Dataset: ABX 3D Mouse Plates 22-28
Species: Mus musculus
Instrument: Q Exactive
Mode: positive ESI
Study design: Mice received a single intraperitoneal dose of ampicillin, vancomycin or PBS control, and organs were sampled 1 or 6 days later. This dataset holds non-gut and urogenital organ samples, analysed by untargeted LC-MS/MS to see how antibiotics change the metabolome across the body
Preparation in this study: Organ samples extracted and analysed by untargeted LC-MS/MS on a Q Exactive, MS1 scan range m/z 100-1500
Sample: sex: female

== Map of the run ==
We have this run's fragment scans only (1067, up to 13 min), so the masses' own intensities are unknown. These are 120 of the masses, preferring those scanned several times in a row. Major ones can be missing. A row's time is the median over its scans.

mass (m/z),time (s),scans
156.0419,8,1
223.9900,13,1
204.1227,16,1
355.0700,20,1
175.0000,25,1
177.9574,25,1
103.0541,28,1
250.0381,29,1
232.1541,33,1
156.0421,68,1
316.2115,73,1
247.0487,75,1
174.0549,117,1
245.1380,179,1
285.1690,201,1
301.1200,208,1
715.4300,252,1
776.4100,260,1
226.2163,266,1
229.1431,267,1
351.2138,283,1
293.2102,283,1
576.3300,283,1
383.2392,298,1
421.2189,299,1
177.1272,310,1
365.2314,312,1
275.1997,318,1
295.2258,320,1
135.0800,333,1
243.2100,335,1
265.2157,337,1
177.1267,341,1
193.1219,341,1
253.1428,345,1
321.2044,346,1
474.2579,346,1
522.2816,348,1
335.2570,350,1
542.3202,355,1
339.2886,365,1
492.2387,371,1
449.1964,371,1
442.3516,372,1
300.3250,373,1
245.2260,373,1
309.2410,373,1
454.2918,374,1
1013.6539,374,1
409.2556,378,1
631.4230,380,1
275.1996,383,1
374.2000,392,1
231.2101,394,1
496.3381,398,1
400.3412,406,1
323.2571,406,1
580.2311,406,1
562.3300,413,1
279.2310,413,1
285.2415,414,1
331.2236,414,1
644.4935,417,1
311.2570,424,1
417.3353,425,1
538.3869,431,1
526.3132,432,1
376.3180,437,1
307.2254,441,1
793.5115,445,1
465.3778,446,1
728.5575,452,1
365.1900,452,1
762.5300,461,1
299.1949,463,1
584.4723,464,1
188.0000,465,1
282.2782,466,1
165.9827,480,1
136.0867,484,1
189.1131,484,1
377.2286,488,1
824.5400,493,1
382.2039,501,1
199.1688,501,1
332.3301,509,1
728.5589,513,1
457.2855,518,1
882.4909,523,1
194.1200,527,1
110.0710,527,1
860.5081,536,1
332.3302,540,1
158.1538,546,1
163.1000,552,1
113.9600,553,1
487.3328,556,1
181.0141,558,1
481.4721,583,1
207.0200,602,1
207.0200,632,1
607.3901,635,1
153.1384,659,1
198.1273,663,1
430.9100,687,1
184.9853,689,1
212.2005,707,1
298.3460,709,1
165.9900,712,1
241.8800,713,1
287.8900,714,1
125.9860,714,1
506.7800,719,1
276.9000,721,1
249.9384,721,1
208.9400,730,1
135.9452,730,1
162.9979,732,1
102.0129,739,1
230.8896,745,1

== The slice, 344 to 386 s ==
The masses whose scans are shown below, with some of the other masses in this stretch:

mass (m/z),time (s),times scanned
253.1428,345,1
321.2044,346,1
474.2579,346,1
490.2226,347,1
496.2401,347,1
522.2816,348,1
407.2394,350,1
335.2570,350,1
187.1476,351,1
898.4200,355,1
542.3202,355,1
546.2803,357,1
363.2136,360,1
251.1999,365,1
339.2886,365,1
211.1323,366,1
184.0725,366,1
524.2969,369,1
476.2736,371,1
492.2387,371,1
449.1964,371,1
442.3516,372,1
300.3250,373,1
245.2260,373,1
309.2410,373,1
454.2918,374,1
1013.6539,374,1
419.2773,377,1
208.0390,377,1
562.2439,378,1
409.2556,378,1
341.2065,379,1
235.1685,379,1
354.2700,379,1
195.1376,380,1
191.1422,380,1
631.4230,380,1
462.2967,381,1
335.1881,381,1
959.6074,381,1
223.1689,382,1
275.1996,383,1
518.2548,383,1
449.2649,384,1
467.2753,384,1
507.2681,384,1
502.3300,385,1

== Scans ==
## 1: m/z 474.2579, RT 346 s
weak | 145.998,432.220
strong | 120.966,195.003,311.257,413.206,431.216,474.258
A weak lead: LPE 16:1, C21H42NO7P, [M+Na]+. Confidence 0.52.

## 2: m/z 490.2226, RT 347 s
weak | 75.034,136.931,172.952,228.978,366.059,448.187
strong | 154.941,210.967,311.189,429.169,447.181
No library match. Ranked ion formulas (unconfirmed): C24H37NNaO6S+, score 0.31.

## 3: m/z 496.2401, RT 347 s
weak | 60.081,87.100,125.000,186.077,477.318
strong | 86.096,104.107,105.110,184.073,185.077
Comes out with scan 1, and together they fit one molecule, C21H42NO7P, as [M+Na]+ there and [M+2Na-H]+ here. From this scan alone: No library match. Formula: undetermined. By mass alone: 104.107 C5H14NO+, 86.096 C5H12N+, 60.081 C3H10N+.

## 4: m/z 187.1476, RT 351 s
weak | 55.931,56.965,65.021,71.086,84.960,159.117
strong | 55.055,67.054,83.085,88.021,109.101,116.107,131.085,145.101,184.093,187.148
The ion is C14H19+. Confidence 0.99.

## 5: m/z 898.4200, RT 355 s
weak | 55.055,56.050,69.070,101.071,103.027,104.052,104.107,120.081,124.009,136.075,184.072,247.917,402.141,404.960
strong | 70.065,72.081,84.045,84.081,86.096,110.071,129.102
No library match. Formula: undetermined. By mass alone: 129.102 C6H13N2O+, 86.096 C5H12N+, 84.081 C5H10N+, 72.081 C4H10N+, 70.065 C4H8N+.

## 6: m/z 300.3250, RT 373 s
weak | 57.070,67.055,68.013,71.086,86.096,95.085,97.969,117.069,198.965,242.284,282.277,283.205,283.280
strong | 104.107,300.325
Tentative composition C19H42NO+. Confidence 0.77.

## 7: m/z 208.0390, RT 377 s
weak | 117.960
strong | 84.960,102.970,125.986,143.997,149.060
Probably not a sample metabolite as such: calcium adduct ion, CaC7H10N3O2+. Confidence 0.80.

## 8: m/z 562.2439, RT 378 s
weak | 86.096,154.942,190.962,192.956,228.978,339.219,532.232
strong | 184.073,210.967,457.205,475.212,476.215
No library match. Ranked ion formulas (unconfirmed): C27H41NNaO8S+, score 0.09. By mass alone: 86.096 C5H12N+.

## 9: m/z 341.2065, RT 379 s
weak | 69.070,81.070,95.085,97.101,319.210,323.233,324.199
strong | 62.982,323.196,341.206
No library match. Formula: undetermined. Losses from the precursor: H2O to 323.196. By mass alone: 95.085 C7H11+, 81.070 C6H9+, 69.070 C5H9+.

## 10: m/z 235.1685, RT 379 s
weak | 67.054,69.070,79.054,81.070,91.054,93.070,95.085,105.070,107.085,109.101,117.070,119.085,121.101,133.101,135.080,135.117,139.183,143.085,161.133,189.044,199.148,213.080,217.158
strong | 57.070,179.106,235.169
The ion is C15H23O2+. This scan alone may not settle the call. Confidence 0.98.

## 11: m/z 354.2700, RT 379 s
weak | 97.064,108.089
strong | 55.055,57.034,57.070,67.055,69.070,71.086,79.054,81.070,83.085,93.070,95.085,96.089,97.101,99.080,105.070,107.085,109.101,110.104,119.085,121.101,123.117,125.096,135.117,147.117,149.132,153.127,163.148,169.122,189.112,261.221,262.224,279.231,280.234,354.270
The ion is C21H37O4+. What was isolated is the M+1 isotope of that ion. Confidence 0.97.

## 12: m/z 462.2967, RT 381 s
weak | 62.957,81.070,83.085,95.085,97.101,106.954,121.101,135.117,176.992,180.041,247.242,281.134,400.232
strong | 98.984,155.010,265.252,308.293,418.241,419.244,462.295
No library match. Ranked ion formulas (unconfirmed): C23H45NO6P+, score 0.62. The first would be C23H44NO6P as [M+H]+. By mass alone: 135.117 C10H15+, 121.101 C9H13+, 97.101 C7H13+, 95.085 C7H11+, 81.070 C6H9+.

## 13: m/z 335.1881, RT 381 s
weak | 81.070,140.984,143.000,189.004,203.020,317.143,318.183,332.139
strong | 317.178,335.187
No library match. Ranked ion formulas (unconfirmed): C16H31O5S+, score 0.09. Losses from the precursor: H2O to 317.178. By mass alone: 81.070 C6H9+.

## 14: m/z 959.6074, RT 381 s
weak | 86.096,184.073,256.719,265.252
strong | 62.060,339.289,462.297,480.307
The ion is C46H93N2O14P2+. Confidence 0.94. Likely class: Glycerophospholipids.

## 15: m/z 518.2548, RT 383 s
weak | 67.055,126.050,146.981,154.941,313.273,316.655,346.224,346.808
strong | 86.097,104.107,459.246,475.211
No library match. Formula: undetermined. By mass alone: 104.107 C5H14NO+, 86.097 C5H12N+.

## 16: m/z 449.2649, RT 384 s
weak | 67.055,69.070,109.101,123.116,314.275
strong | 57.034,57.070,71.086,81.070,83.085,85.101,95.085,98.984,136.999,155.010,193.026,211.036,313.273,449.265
Tentative composition C22H42O7P+. This ion alone may not settle the call. Confidence 0.71.

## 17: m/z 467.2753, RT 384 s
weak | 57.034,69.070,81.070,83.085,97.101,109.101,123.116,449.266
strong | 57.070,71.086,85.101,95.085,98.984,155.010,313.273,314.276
Tentative composition C22H44O8P+. Confidence 0.68. Likely class: Glycerophospholipids.

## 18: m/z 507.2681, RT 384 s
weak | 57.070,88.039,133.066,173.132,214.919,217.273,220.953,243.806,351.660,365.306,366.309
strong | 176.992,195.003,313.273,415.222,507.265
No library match. Ranked ion formulas (unconfirmed): C27H40FN2O4S+, score 0.14. By mass alone: 88.039 C3H6NO2+, 57.070 C4H9+.

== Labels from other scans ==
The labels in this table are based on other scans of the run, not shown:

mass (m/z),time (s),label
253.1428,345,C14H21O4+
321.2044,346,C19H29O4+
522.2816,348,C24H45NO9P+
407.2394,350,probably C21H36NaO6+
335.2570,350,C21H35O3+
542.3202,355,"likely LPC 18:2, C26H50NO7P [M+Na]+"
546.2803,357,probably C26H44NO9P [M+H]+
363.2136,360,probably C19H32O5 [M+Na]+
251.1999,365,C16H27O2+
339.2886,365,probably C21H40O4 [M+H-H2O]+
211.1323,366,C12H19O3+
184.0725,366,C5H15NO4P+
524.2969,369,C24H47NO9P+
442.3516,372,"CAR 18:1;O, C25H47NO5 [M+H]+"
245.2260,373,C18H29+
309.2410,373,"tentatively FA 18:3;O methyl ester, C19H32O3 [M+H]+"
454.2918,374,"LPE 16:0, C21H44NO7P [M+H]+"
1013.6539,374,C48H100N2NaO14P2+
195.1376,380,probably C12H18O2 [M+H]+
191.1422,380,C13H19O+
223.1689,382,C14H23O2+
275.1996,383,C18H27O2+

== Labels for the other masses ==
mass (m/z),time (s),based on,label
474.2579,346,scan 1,"tentatively LPE 16:1, C21H42NO7P [M+Na]+"
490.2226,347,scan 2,unknown
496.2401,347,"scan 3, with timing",probably [M+2Na-H]+ of the molecule that gives 474.2579 (tentatively LPE 16:1)
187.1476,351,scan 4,C14H19+
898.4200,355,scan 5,unknown
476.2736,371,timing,probably [M+Na]+ of the molecule that gives 454.2918 (LPE 16:0)
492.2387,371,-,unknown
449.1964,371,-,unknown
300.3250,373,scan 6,tentatively C19H42NO+
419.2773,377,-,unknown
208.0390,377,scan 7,probably a calcium adduct ion
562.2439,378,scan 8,unknown
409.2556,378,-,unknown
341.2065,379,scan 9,unknown
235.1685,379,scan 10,probably C15H23O2+
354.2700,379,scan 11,perhaps an isotope peak of C21H37O4+
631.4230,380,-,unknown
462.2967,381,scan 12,unknown
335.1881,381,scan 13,unknown
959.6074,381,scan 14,C46H93N2O14P2+
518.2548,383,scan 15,unknown
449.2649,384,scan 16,tentatively C22H42O7P+
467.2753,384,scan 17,tentatively C22H44O8P+
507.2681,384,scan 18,unknown
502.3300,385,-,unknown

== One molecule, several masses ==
- At 346 s, 2 masses probably come from one molecule, tentatively LPE 16:1 (C21H42NO7P): 474.2579 [M+Na]+ and 496.2401 [M+2Na-H]+.
- At 374 s, 2 masses probably come from one molecule, LPE 16:0 (C21H44NO7P): 454.2918 [M+H]+ and 476.2736 [M+Na]+.